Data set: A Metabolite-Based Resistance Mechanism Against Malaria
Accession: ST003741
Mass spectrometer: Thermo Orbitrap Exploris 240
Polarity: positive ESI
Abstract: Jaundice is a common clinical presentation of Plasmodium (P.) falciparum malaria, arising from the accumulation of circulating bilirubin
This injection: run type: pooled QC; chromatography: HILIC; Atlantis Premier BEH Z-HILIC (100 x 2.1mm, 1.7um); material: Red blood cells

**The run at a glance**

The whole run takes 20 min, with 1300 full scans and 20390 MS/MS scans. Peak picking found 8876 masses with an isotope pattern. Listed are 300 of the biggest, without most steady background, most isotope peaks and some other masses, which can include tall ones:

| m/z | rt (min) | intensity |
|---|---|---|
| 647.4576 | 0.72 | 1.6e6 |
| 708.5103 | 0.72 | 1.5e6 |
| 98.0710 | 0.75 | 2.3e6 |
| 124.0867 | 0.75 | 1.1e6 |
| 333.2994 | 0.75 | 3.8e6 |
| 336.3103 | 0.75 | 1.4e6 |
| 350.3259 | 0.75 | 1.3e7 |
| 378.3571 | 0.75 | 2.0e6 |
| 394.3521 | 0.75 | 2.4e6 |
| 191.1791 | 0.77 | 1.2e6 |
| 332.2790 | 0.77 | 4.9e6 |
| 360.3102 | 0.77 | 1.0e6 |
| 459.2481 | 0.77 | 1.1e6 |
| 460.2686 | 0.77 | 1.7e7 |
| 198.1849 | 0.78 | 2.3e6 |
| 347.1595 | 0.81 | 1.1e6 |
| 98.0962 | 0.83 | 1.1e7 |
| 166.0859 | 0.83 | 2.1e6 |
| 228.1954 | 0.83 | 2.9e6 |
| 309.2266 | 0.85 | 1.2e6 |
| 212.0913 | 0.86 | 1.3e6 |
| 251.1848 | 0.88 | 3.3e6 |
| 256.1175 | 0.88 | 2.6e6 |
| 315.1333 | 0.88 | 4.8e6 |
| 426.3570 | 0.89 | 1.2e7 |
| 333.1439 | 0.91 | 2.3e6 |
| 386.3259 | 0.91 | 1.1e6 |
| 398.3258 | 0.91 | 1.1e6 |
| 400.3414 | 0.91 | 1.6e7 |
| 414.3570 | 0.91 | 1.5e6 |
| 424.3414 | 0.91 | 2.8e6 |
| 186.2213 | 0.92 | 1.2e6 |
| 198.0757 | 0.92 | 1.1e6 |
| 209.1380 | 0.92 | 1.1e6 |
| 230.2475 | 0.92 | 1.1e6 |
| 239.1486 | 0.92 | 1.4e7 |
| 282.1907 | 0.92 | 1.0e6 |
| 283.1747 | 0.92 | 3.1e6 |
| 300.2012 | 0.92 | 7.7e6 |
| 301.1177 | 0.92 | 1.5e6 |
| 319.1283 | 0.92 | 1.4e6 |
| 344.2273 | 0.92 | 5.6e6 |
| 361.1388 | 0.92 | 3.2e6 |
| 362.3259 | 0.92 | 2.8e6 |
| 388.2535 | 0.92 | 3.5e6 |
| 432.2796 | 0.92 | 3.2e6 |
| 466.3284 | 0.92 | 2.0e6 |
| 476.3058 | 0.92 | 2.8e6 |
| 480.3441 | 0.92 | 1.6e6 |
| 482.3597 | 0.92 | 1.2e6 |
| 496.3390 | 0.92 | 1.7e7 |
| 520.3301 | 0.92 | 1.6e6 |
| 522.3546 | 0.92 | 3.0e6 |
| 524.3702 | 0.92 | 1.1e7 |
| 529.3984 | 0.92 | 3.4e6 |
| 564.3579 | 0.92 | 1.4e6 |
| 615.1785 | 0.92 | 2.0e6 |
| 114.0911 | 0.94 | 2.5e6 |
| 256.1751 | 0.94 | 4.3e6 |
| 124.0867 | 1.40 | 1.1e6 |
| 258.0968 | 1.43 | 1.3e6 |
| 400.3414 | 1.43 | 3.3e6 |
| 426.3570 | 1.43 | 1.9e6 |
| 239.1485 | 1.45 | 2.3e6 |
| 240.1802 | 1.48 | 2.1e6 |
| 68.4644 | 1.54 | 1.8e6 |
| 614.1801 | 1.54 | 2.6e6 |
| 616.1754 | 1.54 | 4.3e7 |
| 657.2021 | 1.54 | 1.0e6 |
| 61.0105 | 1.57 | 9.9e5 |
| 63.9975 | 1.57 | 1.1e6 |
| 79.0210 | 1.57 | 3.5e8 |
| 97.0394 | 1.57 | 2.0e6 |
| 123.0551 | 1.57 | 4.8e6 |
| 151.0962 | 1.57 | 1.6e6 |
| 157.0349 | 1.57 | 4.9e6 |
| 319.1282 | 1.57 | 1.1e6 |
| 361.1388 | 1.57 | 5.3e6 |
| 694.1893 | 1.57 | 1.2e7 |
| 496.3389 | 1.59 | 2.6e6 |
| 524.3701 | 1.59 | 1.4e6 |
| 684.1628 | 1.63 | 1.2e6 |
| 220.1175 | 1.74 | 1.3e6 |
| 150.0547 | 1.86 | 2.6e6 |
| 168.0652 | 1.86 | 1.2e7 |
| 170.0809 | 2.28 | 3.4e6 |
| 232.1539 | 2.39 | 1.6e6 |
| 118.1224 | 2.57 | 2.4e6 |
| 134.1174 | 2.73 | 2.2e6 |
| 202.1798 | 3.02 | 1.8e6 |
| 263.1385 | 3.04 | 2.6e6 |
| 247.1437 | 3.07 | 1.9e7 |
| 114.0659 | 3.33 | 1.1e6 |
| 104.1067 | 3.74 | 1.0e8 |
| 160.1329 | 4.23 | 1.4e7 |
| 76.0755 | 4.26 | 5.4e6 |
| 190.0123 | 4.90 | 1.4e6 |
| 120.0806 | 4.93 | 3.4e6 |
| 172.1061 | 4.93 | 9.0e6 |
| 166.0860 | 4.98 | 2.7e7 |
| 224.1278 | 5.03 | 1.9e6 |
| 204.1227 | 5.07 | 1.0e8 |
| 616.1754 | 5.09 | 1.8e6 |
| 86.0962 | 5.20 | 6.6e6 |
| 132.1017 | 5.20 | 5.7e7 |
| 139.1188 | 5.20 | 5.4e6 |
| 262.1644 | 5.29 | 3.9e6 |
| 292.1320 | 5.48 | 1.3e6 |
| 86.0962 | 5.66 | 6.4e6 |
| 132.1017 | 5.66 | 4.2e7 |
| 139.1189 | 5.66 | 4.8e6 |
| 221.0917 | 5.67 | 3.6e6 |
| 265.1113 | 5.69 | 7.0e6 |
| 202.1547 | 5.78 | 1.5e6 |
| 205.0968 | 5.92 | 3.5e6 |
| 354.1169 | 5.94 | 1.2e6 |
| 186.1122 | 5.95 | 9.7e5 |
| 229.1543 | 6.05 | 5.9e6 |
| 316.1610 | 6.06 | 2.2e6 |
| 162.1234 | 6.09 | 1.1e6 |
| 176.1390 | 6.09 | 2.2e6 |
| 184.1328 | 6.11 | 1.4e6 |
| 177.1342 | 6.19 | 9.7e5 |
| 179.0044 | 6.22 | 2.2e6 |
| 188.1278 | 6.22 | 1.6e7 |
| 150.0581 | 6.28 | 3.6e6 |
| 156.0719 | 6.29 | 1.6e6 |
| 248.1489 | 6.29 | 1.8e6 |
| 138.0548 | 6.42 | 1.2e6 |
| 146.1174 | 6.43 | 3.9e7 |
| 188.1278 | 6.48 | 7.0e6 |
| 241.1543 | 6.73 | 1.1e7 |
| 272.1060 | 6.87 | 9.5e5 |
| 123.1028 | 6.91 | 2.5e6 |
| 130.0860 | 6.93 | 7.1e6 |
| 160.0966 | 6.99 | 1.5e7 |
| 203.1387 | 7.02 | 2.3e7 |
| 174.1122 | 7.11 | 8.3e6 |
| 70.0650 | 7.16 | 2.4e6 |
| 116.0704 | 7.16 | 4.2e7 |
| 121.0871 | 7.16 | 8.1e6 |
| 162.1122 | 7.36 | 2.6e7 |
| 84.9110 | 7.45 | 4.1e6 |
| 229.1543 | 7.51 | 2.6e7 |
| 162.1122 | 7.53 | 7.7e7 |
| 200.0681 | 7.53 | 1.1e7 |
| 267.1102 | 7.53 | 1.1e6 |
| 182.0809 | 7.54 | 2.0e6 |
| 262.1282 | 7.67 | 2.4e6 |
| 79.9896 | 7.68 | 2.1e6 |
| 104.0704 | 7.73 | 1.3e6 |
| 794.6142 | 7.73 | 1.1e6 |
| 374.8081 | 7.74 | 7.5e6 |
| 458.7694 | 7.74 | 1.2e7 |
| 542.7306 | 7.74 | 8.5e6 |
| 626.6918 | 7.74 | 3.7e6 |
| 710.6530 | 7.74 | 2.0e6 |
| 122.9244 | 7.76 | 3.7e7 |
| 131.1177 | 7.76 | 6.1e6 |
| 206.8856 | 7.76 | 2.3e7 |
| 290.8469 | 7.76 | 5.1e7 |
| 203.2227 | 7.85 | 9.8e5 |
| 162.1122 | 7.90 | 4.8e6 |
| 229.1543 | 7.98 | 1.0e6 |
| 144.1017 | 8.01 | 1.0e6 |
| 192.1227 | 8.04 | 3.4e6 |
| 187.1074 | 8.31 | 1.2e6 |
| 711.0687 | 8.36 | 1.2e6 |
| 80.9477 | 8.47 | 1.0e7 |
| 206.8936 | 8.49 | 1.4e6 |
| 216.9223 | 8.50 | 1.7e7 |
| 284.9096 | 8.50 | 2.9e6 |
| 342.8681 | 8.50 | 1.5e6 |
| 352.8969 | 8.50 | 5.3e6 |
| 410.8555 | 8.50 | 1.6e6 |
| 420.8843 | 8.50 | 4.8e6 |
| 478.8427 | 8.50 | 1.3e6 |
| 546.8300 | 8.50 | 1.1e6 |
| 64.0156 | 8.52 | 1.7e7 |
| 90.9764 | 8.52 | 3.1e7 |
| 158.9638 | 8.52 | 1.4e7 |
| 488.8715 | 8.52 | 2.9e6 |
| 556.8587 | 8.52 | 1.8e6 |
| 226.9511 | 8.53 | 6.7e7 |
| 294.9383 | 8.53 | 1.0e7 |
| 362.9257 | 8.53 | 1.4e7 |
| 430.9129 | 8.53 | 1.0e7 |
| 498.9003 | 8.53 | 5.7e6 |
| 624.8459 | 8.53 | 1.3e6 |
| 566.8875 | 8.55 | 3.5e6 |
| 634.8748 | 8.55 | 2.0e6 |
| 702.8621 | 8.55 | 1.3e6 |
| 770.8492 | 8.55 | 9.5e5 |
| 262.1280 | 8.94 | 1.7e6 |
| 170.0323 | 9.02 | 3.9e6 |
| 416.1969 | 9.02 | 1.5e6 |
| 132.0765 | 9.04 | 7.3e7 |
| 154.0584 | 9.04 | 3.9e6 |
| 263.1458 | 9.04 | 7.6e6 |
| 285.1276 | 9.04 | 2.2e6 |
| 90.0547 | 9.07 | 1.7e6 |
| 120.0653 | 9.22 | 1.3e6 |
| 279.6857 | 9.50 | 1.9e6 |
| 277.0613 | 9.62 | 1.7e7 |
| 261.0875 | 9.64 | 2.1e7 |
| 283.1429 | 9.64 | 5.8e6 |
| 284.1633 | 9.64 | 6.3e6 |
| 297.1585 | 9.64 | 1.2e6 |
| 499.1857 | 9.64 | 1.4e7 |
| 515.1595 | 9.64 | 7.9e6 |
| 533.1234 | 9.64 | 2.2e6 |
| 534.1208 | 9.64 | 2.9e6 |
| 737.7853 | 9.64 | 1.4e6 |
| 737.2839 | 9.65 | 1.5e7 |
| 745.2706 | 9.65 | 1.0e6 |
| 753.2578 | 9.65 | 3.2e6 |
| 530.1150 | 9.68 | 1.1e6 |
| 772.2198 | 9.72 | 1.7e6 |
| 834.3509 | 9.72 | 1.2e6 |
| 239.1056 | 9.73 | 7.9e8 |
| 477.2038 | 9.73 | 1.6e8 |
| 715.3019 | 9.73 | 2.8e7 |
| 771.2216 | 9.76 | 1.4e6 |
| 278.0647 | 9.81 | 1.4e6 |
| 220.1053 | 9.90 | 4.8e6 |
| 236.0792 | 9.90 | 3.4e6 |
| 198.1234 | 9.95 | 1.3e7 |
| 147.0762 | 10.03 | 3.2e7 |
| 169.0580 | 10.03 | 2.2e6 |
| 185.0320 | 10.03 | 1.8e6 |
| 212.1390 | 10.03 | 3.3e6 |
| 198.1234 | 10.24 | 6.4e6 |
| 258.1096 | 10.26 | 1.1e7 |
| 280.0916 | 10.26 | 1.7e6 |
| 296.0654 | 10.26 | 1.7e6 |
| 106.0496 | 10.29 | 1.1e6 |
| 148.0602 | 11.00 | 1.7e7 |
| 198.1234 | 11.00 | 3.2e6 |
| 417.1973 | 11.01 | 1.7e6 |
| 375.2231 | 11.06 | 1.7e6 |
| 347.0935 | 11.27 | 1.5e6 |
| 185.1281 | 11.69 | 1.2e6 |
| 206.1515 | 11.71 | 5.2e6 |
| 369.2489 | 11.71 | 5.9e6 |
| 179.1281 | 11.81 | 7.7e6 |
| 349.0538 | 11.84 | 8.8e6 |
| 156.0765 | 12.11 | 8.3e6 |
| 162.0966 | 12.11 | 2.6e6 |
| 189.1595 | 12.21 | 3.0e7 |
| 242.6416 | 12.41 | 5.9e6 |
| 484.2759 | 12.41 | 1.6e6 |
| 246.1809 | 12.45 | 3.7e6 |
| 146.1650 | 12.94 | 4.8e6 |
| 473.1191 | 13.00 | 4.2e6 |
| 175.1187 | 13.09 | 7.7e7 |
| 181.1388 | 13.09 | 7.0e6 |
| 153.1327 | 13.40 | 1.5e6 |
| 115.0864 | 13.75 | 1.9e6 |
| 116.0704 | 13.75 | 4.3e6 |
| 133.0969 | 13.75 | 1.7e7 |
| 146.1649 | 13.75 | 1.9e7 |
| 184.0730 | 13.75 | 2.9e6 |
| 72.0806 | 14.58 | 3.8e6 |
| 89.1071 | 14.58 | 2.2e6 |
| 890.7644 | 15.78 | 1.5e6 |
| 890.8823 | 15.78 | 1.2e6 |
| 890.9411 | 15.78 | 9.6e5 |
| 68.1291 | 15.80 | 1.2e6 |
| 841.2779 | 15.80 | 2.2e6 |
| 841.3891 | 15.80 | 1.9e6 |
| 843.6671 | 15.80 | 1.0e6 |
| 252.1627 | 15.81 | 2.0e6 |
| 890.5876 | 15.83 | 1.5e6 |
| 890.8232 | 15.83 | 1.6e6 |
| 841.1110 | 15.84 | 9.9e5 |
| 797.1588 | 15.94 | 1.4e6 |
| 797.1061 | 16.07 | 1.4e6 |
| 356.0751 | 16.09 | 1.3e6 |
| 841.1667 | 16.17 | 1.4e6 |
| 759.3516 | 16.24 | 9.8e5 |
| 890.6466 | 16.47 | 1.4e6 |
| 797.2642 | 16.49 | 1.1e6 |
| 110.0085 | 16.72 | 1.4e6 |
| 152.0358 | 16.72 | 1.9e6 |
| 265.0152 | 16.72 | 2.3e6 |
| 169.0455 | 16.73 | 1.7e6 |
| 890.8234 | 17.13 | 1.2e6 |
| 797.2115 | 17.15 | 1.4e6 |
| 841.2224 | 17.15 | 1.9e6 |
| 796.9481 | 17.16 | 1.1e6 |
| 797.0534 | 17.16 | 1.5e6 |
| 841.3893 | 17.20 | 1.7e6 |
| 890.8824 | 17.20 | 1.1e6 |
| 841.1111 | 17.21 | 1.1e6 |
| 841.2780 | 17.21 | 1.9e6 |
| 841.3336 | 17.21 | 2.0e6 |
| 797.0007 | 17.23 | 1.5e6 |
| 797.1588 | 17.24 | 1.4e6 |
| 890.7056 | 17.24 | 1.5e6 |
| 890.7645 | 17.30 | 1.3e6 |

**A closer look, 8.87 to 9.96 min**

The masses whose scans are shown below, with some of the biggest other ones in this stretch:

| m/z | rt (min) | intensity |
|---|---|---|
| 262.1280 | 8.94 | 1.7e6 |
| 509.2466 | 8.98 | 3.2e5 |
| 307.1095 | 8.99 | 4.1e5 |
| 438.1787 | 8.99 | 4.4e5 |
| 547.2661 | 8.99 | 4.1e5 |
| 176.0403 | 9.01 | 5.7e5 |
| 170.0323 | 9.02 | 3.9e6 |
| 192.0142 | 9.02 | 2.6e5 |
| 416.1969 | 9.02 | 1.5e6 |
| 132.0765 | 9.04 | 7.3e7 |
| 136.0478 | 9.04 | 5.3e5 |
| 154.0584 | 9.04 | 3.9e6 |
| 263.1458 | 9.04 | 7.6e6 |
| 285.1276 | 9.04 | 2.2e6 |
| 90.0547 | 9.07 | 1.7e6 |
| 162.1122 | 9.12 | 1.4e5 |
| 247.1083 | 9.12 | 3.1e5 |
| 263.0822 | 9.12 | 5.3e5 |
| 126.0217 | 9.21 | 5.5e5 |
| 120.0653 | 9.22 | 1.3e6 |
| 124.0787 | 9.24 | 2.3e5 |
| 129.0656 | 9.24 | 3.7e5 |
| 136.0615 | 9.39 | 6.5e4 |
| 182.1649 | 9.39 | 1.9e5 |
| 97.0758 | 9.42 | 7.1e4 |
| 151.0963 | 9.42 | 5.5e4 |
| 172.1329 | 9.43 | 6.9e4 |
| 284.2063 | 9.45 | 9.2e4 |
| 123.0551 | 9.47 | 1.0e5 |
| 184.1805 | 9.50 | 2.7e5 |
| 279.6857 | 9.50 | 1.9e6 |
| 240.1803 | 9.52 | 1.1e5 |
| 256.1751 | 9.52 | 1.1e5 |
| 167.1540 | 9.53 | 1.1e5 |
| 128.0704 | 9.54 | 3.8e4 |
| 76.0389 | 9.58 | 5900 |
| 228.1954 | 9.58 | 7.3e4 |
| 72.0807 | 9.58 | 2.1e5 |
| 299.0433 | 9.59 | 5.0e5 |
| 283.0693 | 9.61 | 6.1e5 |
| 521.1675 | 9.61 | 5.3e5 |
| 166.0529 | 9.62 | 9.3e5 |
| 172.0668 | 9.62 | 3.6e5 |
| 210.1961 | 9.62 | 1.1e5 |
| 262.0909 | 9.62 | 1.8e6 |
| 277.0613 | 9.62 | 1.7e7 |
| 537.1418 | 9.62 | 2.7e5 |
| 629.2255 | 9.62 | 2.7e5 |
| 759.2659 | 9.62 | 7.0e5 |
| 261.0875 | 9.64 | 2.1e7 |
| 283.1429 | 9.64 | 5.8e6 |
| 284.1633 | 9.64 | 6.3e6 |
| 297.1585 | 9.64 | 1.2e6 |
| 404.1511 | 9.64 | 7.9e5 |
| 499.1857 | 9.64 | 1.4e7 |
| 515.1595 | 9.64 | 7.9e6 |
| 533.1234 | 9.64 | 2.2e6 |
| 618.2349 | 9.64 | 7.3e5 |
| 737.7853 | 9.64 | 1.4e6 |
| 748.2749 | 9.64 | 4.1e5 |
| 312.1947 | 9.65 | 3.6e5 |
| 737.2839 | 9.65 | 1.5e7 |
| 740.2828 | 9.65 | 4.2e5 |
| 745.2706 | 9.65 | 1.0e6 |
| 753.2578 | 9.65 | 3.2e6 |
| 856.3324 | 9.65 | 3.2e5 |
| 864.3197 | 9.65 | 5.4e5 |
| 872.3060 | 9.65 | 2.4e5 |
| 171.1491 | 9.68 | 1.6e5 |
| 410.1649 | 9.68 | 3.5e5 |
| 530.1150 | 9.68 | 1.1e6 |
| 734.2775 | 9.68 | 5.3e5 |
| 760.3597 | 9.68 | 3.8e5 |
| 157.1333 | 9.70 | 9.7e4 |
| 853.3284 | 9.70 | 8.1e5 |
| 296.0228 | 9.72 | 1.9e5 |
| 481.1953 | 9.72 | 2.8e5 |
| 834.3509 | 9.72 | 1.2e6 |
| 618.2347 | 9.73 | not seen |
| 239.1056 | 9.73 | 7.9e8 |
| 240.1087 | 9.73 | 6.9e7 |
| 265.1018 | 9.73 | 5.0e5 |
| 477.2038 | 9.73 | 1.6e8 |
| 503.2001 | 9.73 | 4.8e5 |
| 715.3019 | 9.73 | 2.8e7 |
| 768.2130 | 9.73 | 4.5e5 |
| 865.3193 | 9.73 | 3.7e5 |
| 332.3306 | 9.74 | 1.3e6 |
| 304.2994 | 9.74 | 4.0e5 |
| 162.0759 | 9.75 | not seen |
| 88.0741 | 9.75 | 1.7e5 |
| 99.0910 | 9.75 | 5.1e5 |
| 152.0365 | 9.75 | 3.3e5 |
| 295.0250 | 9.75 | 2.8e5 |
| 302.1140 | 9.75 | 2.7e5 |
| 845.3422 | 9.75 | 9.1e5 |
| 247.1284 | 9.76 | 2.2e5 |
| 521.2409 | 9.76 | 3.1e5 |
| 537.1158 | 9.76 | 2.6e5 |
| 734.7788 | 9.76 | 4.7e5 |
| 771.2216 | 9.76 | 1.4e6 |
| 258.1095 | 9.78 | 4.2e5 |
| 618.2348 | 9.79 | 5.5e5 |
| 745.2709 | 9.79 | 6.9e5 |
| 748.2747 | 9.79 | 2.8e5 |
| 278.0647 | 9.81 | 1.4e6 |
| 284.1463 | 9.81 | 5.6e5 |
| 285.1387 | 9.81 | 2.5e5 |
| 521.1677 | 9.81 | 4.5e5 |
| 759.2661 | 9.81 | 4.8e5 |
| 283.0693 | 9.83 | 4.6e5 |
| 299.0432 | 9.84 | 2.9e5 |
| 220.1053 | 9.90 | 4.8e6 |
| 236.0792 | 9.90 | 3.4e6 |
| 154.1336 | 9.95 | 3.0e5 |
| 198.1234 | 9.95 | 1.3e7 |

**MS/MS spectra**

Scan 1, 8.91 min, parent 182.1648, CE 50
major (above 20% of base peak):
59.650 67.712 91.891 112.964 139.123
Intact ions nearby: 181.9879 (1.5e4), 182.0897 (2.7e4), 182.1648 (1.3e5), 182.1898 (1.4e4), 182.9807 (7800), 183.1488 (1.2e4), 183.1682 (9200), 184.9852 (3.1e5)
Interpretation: Best ion formula, uncertain: C10H20N3+. Some main peaks are unassigned, so the spectrum may be mixed.

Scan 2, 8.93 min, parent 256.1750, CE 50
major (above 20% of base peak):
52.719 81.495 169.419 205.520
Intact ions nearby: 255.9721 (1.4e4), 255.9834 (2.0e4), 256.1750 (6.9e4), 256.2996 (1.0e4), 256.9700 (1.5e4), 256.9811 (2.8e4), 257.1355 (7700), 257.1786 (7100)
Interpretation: Best ion formula, uncertain: C10H26NO6+. This ion alone may not settle the call. Some main peaks are unassigned, so the spectrum may be mixed.

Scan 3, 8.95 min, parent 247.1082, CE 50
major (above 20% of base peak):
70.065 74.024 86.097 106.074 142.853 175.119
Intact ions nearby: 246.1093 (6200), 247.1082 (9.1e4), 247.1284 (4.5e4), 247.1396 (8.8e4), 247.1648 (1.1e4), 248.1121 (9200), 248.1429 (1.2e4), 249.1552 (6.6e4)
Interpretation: Likely formula C8H20N2O3S ([M+Na]+, ion C8H20N2NaO3S+). This ion alone may not settle the call. Confidence 0.77. The spectrum may be mixed.
Peak formulas, by exact mass: 70.065: C4H8N+; 74.024: C2H4NO2+; 86.097: C5H12N+ (C3H8NNaO3S lost)

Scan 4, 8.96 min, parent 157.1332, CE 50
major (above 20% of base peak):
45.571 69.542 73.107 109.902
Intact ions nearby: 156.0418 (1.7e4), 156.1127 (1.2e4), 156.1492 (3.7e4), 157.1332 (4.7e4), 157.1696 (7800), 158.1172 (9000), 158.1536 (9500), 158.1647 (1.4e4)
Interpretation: Best ion formula, uncertain: C8H17N2O+. A better scan would help confirm this. Some main peaks are unassigned, so the spectrum may be mixed.

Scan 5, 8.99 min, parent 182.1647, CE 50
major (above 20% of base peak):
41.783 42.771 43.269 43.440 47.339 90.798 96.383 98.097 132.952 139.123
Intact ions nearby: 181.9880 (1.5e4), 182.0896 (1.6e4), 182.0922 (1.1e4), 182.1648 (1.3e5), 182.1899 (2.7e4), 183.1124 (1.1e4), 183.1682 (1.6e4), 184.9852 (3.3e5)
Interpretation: Likely formula C10H19N3 ([M+H]+, ion C10H20N3+). Some main peaks are unassigned, so the spectrum may be mixed.

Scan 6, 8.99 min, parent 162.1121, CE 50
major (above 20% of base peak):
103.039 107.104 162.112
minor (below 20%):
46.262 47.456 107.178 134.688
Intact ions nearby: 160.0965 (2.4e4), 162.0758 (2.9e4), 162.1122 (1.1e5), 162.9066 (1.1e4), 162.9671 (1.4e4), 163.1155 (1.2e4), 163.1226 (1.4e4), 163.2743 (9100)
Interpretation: The ion is C7H16NO3+. A better scan would help confirm this.

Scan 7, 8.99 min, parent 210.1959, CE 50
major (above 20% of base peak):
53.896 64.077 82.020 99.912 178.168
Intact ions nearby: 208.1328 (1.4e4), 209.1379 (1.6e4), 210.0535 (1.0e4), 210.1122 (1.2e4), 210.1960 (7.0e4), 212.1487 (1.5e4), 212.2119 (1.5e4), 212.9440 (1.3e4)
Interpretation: Best ion formula, uncertain: C12H24N3+. A better scan would help confirm this. Some main peaks are unassigned, so the spectrum may be mixed.

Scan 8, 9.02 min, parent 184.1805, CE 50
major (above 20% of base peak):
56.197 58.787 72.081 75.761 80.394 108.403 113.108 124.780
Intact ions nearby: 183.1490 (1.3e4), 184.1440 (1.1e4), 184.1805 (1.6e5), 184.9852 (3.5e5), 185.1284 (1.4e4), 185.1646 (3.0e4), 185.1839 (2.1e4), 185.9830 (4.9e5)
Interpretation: The ion is C10H22N3+. Confidence 1.00.
Peak formulas, by exact mass: 72.081: C4H10N+ (C6H12N2 lost); 113.108: C6H13N2+ (C4H9N lost)

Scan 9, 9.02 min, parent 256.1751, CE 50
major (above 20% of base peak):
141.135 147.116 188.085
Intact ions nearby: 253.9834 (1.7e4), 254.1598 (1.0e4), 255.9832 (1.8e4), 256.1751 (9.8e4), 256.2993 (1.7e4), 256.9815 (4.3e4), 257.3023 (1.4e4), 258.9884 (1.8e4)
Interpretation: Best ion formula, uncertain: C10H26NO6+. This ion alone may not settle the call.

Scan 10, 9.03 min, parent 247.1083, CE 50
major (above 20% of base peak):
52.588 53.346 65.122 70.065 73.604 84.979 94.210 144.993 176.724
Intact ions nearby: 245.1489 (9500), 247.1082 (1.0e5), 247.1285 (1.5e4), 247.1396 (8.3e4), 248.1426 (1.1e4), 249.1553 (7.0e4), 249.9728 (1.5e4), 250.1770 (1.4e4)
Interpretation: Best ion formula, uncertain: C8H20N2NaO3S+. This ion alone may not settle the call. Some main peaks are unassigned, so the spectrum may be mixed.

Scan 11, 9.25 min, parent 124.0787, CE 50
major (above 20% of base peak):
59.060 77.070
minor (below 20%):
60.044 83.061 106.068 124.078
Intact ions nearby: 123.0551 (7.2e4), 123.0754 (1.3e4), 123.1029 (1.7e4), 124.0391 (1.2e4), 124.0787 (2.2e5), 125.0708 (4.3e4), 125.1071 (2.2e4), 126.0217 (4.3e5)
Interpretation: Losses from the precursor: H2O to 106.068. No confident formula. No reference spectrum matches.

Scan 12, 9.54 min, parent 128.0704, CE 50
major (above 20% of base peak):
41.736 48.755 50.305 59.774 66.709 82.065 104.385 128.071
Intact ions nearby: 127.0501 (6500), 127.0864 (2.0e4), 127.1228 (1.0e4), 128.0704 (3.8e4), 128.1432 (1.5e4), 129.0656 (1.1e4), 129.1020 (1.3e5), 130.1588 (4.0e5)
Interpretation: The ion is C6H10NO2+. A better scan would help confirm this.

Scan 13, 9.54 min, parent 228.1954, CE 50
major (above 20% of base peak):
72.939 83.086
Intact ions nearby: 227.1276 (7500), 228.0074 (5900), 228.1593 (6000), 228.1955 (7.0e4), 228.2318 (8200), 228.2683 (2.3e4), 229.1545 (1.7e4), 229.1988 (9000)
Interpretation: The ion is C13H26NO2+. A better scan would help confirm this. Confidence 0.97.
Peak formulas, by exact mass: 83.086: C6H11+ (C7H15NO2 lost)

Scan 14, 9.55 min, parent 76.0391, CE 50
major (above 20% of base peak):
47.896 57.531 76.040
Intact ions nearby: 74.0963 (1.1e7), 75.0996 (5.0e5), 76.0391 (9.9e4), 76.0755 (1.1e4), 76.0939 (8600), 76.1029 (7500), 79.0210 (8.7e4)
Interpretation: Best ion formula, uncertain: C2H6NO2+. A better scan would help confirm this. Some main peaks are unassigned, so the spectrum may be mixed.

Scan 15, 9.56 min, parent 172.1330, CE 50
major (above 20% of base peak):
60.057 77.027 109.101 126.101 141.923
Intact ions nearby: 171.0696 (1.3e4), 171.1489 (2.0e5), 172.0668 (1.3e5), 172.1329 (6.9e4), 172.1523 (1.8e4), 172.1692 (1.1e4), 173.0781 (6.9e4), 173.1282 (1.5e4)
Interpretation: The ion is C9H18NO2+. The spectrum may be mixed.

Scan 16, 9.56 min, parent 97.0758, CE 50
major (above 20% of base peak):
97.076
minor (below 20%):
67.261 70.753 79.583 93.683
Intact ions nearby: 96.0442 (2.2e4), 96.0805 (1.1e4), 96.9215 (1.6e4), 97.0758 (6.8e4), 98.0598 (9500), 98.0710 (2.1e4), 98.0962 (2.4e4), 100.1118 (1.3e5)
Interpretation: The ion is C5H9N2+. A better scan would help confirm this.

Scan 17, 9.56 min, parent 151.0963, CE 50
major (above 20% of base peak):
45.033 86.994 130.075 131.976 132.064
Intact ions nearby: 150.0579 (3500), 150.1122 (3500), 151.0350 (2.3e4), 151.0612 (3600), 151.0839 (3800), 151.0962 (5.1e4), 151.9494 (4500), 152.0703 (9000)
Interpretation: Likely formula C6H14O4 ([M+H]+, ion C6H15O4+). Some main peaks are unassigned, so the spectrum may be mixed.

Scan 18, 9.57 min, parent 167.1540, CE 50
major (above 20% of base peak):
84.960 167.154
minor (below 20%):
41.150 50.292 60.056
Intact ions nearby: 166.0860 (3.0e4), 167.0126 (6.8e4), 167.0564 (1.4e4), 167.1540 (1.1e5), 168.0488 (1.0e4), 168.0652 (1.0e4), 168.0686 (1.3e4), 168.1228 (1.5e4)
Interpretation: The ion is C10H19N2+. This ion alone may not settle the call.

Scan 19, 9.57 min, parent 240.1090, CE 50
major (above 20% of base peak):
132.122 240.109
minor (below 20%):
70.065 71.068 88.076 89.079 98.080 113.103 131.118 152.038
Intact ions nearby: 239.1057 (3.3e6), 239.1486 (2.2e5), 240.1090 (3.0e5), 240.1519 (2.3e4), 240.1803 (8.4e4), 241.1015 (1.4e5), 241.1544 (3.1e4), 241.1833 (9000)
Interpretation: The ion is C8H19N2O4S+. The selected precursor is its M+1 isotope peak.

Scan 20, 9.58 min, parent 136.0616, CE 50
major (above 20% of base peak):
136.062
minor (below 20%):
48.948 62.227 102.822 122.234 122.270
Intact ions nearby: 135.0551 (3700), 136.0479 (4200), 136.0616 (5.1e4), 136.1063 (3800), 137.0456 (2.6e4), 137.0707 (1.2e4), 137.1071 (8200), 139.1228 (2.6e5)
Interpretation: The ion is C5H6N5+. A better scan would help confirm this.

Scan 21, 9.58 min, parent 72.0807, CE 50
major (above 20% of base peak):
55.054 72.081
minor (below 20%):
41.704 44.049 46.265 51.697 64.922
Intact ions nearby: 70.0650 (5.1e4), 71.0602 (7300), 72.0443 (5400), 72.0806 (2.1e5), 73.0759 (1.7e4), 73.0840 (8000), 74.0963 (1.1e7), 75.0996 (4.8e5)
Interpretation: Likely formula C4H9N ([M+H]+, ion C4H10N+). Confidence 0.98.
Possible structures for C4H9N [M+H]+ (probability): Pyrrolidine, C1CCNC1, p=0.05; butan-1-imine, CCCC=N, p=0.05; not listed, p=0.90
Peak formulas, by exact mass: 44.049: C2H6N+ (C2H4 lost); 55.054: C4H7+ (NH3 lost); 72.081: C4H10N+ (precursor)

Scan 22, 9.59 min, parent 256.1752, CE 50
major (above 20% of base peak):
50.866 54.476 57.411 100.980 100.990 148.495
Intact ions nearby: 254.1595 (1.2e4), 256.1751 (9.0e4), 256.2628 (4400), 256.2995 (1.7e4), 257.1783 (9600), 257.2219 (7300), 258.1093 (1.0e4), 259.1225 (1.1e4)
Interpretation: Best ion formula, uncertain: C10H26NO6+. This ion alone may not settle the call. Some main peaks are unassigned, so the spectrum may be mixed.

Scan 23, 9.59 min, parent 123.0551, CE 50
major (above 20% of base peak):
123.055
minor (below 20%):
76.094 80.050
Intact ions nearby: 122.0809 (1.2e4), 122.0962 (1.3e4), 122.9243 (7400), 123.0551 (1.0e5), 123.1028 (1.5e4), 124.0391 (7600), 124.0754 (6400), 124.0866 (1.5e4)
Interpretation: The ion is C6H7N2O+. A better scan would help confirm this.

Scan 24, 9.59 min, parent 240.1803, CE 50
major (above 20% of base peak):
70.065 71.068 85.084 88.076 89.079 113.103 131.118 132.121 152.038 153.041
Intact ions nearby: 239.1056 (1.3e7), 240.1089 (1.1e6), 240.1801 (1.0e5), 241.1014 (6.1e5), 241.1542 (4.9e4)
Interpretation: Small ions: 131.118 C6H15N2O+. No confident formula. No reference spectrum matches. The spectrum may be mixed.

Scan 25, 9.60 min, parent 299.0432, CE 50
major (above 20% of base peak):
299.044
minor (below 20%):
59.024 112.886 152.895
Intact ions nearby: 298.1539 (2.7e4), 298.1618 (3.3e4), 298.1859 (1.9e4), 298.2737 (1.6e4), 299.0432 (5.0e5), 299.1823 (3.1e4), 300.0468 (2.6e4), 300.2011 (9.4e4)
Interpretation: Best ion formula, uncertain: C8H17KN2NaO4S+. This ion alone may not settle the call.

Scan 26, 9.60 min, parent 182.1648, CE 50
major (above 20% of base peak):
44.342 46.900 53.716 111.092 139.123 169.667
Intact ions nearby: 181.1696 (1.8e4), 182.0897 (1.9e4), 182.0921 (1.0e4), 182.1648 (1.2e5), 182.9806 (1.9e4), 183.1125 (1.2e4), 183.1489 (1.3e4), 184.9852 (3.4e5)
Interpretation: Likely formula C10H19N3 ([M+H]+, ion C10H20N3+). Confidence 0.90.
Peak formulas, by exact mass: 111.092: C6H11N2+ (C4H9N lost); 139.123: C8H15N2+ (C2H5N lost)

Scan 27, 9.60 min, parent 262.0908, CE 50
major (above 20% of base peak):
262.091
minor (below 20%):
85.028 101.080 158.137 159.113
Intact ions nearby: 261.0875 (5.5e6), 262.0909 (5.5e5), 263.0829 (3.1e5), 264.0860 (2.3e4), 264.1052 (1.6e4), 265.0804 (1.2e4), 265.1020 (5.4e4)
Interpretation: The ion is C8H18N2NaO4S+. The selected precursor is its M+1 isotope peak.

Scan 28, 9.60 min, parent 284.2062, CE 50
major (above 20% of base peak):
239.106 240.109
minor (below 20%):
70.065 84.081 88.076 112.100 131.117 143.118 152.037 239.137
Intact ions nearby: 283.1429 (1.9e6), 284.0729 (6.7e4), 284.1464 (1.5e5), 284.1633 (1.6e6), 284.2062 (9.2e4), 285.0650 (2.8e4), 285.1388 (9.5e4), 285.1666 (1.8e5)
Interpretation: Small ions: 131.117 C6H15N2O+, 88.076 C4H10NO+, 70.065 C4H8N+. No confident formula. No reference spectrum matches. The spectrum may be mixed.

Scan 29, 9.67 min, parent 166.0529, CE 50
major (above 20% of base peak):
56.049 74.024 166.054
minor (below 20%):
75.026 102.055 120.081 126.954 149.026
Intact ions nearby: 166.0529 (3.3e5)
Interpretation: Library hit: Methionine sulfoxide; C5H11NO3S; [M+H]+; C(CC(N)C(=O)O)S(C)=O. No standard was run, so an isomer is possible.
Peak formulas, by exact mass: 56.049: C3H6N+ (C2H6O3S lost); 74.024: C2H4NO2+ (C3H8OS lost); 102.055: C4H8NO2+ (CH4OS lost); 149.026: C5H9O3S+ (NH3 lost); 166.054: C5H12NO3S+ (precursor)

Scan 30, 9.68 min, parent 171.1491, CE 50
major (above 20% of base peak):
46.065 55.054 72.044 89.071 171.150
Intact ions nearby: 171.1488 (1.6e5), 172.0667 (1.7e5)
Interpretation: Likely formula C9H18N2O ([M+H]+, ion C9H19N2O+). Confidence 0.99.
Possible structures for C9H18N2O [M+H]+ (probability): 3-Cyclohexyl-1,1-dimethylurea, CN(C)C(=O)NC1CCCCC1, p=0.31; not listed, p=0.69
Peak formulas, by exact mass: 46.065: C2H8N+ (C7H11NO lost); 55.054: C4H7+ (C5H12N2O lost); 72.044: C3H6NO+ (C6H13N lost); 89.071: C3H9N2O+ (C6H10 lost); 171.150: C9H19N2O+ (precursor)

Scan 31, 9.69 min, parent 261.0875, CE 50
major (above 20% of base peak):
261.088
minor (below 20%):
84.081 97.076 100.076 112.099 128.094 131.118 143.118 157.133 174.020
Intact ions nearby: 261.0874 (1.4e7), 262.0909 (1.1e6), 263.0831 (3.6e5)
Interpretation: [M+Na]+ of C8H18N2O4S: 4-(2-Hydroxyethyl)-1-piperazineethanesulfonic acid, O=S(=O)(O)CCN1CCN(CCO)CC1. Confidence 0.97.
Possible structures for C8H18N2O4S [M+Na]+ (probability): 4-(2-Hydroxyethyl)-1-piperazineethanesulfonic acid, O=S(=O)(O)CCN1CCN(CCO)CC1, p=0.97; not listed, p=0.03
Peak formulas, by exact mass: 84.081: C5H10N+ (C3H8NNaO4S lost); 97.076: C5H9N2+; 100.076: C5H10NO+ (C3H8NNaO3S lost); 131.118: C6H15N2O+ (C2H3NaO3S lost); 143.118: C7H15N2O+ (CH3NaO3S lost); 157.133: C8H17N2O+ (HNaO3S lost); 174.020: C4H9NNaO3S+ (C4H9NO lost); 261.088: C8H18N2NaO4S+ (precursor)

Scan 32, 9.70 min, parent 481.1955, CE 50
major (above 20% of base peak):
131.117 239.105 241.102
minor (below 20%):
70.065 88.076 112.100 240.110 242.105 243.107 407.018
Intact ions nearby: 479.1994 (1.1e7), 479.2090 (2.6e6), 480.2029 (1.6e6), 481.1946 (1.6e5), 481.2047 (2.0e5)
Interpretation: Possibly a dimer of the ion at 241.102. Small ions: 131.117 C6H15N2O+, 88.076 C4H10NO+, 70.065 C4H8N+. No confident formula. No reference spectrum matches. The spectrum may be mixed.

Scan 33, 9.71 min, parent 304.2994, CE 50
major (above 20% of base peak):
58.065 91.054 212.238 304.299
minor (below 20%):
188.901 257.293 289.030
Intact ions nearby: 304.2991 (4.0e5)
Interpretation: [M]+ of C21H38N: Benzododecinium, CCCCCCCCCCCC[N+](C)(C)Cc1ccccc1, or an isomer much like it. Confidence 0.97. Class: Benzene and substituted derivatives.
Peak formulas, by exact mass: 58.065: C3H8N+; 91.054: C7H7+; 212.238: C14H30N+ (C7H8 lost); 304.299: C21H38N+ (precursor)

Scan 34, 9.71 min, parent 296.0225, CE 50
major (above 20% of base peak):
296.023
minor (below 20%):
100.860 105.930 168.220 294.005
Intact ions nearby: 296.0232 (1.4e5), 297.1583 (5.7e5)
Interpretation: Best ion formula, uncertain: C18H8ClNNa+. A better scan would help confirm this.

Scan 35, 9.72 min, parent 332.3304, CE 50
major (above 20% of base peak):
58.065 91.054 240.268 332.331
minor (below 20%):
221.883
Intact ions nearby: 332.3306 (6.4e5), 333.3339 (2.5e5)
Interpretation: [M]+ of C23H42N: Benzyl-dimethyl-tetradecylammonium, CCCCCCCCCCCCCC[N+](C)(C)Cc1ccccc1, or an isomer much like it. Confidence 0.96.
Peak formulas, by exact mass: 58.065: C3H8N+; 91.054: C7H7+; 240.268: C16H34N+ (C7H8 lost); 332.331: C23H42N+ (precursor)

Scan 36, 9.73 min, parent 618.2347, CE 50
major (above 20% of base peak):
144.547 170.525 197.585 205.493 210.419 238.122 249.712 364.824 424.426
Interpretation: Likely multiply charged ion. This ion alone may not settle the call. Confidence 0.90.

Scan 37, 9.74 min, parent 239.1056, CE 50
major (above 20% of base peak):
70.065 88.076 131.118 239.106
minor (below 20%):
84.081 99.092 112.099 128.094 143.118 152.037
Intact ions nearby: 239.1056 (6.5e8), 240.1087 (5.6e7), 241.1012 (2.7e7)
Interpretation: C8H18N2O4S, seen as [M+H]+. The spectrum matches 4-(2-Hydroxyethyl)-1-piperazineethanesulfonic acid, C1C[NH+](CCO)CCN1CCS(=O)(=O)[O-] (MSI level 2).
Peak formulas, by exact mass: 70.065: C4H8N+ (C4H11NO4S lost); 84.081: C5H10N+ (C3H9NO4S lost); 88.076: C4H10NO+ (C4H9NO3S lost); 99.092: C5H11N2+ (C3H8O4S lost); 131.118: C6H15N2O+ (C2H4O3S lost); 143.118: C7H15N2O+ (CH4O3S lost); 152.037: C4H10NO3S+ (C4H9NO lost); 239.106: C8H19N2O4S+ (precursor)

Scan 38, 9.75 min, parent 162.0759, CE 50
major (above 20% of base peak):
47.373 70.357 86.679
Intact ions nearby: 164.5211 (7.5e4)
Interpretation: The ion is C6H12NO4+. A better scan would help confirm this. Some main peaks are unassigned, so the spectrum may be mixed.

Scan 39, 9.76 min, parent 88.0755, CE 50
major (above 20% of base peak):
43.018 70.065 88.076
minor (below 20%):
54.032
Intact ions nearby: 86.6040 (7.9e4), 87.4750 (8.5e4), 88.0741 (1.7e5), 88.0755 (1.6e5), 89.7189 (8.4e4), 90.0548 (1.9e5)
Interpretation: The ion is C4H10NO+. May be an in-source fragment. Confidence 0.99.
Peak formulas, by exact mass: 43.018: C2H3O+ (C2H7N lost); 70.065: C4H8N+ (H2O lost); 88.076: C4H10NO+ (precursor)

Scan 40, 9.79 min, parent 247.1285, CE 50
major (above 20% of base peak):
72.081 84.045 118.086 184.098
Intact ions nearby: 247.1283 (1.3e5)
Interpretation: Likely gamma-glutamylvaline, CC(C)C(NC(=O)CCC(N)C(=O)O)C(=O)O (C10H18N2O5, [M+H]+). Confidence 0.70.
Possible structures for C10H18N2O5 [M+H]+ (probability): gamma-glutamylvaline, CC(C)C(NC(=O)CCC(N)C(=O)O)C(=O)O, p=0.70; 2-amino-5-[[(1S)-1-carboxybutyl]amino]-5-oxopentanoic acid, CCCC(NC(=O)CCC(N)C(=O)O)C(=O)O, p=0.04; not listed, p=0.26
Peak formulas, by exact mass: 72.081: C4H10N+ valine immonium; 84.045: C4H6NO+ (C6H13NO4 lost); 118.086: C5H12NO2+ (C5H7NO3 lost)

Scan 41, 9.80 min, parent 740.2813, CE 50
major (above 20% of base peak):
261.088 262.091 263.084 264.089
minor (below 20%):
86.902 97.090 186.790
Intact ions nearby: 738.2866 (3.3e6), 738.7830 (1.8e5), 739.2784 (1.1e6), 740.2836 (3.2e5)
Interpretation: No confident formula. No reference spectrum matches.

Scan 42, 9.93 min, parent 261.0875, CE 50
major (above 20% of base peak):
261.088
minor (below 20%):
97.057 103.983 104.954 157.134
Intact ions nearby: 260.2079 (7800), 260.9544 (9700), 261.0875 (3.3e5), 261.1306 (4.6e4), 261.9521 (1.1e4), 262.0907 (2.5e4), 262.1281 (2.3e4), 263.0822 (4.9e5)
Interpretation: The ion is C8H18N2NaO4S+. A better scan would help confirm this.

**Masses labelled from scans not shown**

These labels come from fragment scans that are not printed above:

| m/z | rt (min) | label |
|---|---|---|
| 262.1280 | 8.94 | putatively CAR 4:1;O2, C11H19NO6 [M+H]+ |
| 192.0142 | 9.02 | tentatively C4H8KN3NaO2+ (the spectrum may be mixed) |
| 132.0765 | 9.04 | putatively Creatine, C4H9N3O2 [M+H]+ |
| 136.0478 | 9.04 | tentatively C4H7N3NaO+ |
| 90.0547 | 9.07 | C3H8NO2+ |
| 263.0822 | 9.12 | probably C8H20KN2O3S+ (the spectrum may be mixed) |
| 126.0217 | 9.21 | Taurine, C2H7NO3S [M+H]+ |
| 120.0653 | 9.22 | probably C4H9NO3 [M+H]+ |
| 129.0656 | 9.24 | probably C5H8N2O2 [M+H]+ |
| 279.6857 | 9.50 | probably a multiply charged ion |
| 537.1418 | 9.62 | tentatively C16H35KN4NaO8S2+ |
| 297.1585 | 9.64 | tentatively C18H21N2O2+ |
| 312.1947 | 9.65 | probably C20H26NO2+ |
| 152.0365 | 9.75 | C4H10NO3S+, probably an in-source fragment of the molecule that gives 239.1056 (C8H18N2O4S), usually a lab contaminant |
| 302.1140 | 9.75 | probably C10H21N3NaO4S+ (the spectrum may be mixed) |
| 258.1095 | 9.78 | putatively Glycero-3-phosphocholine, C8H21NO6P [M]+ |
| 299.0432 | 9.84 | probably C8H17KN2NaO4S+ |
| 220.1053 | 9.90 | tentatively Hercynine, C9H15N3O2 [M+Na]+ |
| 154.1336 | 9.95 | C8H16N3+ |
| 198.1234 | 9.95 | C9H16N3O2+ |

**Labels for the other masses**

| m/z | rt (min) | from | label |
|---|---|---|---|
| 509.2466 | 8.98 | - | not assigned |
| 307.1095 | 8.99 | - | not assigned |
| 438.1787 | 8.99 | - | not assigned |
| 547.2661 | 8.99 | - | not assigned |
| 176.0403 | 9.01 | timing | probably [M+2Na-H]+ of the molecule that gives 132.0765 (putatively Creatine) |
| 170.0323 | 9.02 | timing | probably [M+K]+ of the molecule that gives 132.0765 (putatively Creatine) |
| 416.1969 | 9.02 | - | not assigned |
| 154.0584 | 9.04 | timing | probably [M+Na]+ of the molecule that gives 132.0765 (putatively Creatine) |
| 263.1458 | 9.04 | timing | probably [2M+H]+ of the molecule that gives 132.0765 (putatively Creatine) |
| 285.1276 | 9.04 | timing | probably [2M+Na]+ of the molecule that gives 132.0765 (putatively Creatine) |
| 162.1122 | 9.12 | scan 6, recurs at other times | probably C7H16NO3+ (perhaps background, or a peak's tail) |
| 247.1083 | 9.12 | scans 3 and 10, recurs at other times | probably C8H20N2O3S [M+Na]+ (the spectrum may be mixed) (perhaps background, or a peak's tail) |
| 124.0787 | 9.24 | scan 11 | not assigned |
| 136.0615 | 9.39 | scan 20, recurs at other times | probably C5H6N5+ (perhaps background, or a peak's tail) |
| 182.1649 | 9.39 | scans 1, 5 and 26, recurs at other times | probably C10H19N3 [M+H]+ (the spectrum may be mixed) (perhaps background, or a peak's tail) |
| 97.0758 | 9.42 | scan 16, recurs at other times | probably C5H9N2+ (perhaps background, or a peak's tail) |
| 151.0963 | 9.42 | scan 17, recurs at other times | probably C6H14O4 [M+H]+ (the spectrum may be mixed) (perhaps background, or a peak's tail) |
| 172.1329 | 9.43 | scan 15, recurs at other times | probably C9H18NO2+ (the spectrum may be mixed) (perhaps background, or a peak's tail) |
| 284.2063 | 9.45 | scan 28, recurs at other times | not assigned (perhaps background, or a peak's tail) |
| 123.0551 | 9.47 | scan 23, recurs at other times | probably C6H7N2O+ (perhaps background, or a peak's tail) |
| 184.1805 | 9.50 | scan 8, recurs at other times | C10H22N3+ (perhaps background, or a peak's tail) |
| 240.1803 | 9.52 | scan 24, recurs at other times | not assigned (perhaps background, or a peak's tail) |
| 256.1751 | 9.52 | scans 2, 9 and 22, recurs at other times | tentatively C10H26NO6+ (the spectrum may be mixed) (perhaps background, or a peak's tail) |
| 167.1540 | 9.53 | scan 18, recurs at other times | probably C10H19N2+ (perhaps background, or a peak's tail) |
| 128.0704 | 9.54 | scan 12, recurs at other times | probably C6H10NO2+ (perhaps background, or a peak's tail) |
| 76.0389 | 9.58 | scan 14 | tentatively C2H6NO2+ (the spectrum may be mixed) |
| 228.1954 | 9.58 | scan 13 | probably C13H26NO2+ |
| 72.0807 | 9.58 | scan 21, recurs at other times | probably C4H9N [M+H]+ (perhaps background, or a peak's tail) |
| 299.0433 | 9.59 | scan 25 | tentatively C8H17KN2NaO4S+ |
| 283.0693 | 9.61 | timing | probably [M+2Na-H]+ of the molecule that gives 261.0875 (C8H18N2O4S), usually a lab contaminant |
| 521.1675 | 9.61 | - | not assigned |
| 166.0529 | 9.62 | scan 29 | putatively Methionine sulfoxide, C5H11NO3S [M+H]+ |
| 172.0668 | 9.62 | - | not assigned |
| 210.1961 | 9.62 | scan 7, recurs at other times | tentatively C12H24N3+ (the spectrum may be mixed) (perhaps background, or a peak's tail) |
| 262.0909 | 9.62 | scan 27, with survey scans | probably an isotope peak of 261.0875 |
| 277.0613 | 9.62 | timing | probably [M+K]+ of the molecule that gives 261.0875 (C8H18N2O4S), usually a lab contaminant |
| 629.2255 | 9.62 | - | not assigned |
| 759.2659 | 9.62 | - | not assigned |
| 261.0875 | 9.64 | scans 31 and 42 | 4-(2-Hydroxyethyl)-1-piperazineethanesulfonic acid, C8H18N2O4S [M+Na]+, usually a lab contaminant |
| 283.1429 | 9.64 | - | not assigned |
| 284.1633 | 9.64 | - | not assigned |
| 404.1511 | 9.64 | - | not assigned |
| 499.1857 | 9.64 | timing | probably [2M+Na]+ of the molecule that gives 261.0875 (C8H18N2O4S), usually a lab contaminant |
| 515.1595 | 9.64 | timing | probably [2M+K]+ of the molecule that gives 261.0875 (C8H18N2O4S), usually a lab contaminant |
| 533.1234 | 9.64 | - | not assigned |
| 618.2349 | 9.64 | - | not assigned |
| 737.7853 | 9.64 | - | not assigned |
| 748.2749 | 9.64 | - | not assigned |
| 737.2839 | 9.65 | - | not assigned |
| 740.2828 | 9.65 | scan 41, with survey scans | probably an isotope peak of 737.2839 |
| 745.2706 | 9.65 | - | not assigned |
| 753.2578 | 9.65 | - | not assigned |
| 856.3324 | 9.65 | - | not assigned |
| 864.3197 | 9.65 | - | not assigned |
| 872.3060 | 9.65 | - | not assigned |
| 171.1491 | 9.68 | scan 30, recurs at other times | probably C9H18N2O [M+H]+ (perhaps background, or a peak's tail) |
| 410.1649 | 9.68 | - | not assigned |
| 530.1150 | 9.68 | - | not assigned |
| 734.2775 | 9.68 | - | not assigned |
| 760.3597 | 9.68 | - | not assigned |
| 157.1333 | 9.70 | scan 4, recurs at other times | tentatively C8H17N2O+ (the spectrum may be mixed) (perhaps background, or a peak's tail) |
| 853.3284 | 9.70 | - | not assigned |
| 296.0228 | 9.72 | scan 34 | tentatively C18H8ClNNa+ |
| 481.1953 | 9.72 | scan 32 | not assigned |
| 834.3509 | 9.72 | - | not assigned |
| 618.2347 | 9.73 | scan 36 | probably a multiply charged ion (not in the survey scan, so doubtful) |
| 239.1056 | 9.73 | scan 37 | putatively 4-(2-Hydroxyethyl)-1-piperazineethanesulfonic acid, C8H18N2O4S [M+H]+, usually a lab contaminant |
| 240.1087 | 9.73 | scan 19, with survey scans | probably an isotope peak of 239.1056 |
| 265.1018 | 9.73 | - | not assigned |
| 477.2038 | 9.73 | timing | probably [2M+H]+ of the molecule that gives 239.1056 (C8H18N2O4S), usually a lab contaminant |
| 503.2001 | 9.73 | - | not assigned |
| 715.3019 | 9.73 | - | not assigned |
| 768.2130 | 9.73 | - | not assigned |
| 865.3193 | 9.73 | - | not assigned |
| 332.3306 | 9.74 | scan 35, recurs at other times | Benzyl-dimethyl-tetradecylammonium or an isomer, C23H42N [M]+, usually a lab contaminant (perhaps background, or a peak's tail) |
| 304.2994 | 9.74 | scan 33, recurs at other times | Benzododecinium or an isomer, C21H38N [M]+, usually a lab contaminant (perhaps background, or a peak's tail) |
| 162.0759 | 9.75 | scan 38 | probably C6H12NO4+ (the spectrum may be mixed) (not in the survey scan, so doubtful) |
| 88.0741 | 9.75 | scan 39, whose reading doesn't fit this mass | not assigned |
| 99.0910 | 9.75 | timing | probably an in-source fragment of the molecule that gives 239.1056 (C8H18N2O4S), usually a lab contaminant |
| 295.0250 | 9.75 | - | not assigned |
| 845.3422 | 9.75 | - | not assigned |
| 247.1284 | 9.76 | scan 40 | likely gamma-glutamylvaline, C10H18N2O5 [M+H]+ |
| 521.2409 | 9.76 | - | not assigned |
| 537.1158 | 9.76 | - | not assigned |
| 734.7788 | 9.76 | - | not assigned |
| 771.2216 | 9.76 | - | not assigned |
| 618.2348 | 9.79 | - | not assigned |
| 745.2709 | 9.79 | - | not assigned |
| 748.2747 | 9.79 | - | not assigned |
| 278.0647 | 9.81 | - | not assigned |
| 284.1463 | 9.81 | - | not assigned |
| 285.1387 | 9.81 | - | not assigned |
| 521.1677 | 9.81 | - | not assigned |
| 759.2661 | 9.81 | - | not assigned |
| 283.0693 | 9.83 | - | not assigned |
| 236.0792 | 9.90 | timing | probably [M+K]+ of the molecule that gives 220.1053 (tentatively Hercynine) |

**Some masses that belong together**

- At 9.04 min, 6 masses probably come from one molecule, putatively Creatine (C4H9N3O2): 132.0765 [M+H]+, 154.0584 [M+Na]+, 170.0323 [M+K]+, 176.0403 [M+2Na-H]+, 263.1458 [2M+H]+ and 285.1276 [2M+Na]+.
- At 9.64 min, 5 masses probably come from one molecule, 4-(2-Hydroxyethyl)-1-piperazineethanesulfonic acid (C8H18N2O4S), usually a lab contaminant: 261.0875 [M+Na]+, 277.0613 [M+K]+, 283.0693 [M+2Na-H]+, 499.1857 [2M+Na]+ and 515.1595 [2M+K]+.
- At 9.73 min, 4 masses probably come from one molecule, putatively 4-(2-Hydroxyethyl)-1-piperazineethanesulfonic acid (C8H18N2O4S), usually a lab contaminant: 239.1056 [M+H]+, 477.2038 [2M+H]+, 99.0910 fragment and 152.0365 fragment.
- At 9.90 min, 2 masses probably come from one molecule, tentatively Hercynine (C9H15N3O2): 220.1053 [M+Na]+ and 236.0792 [M+K]+.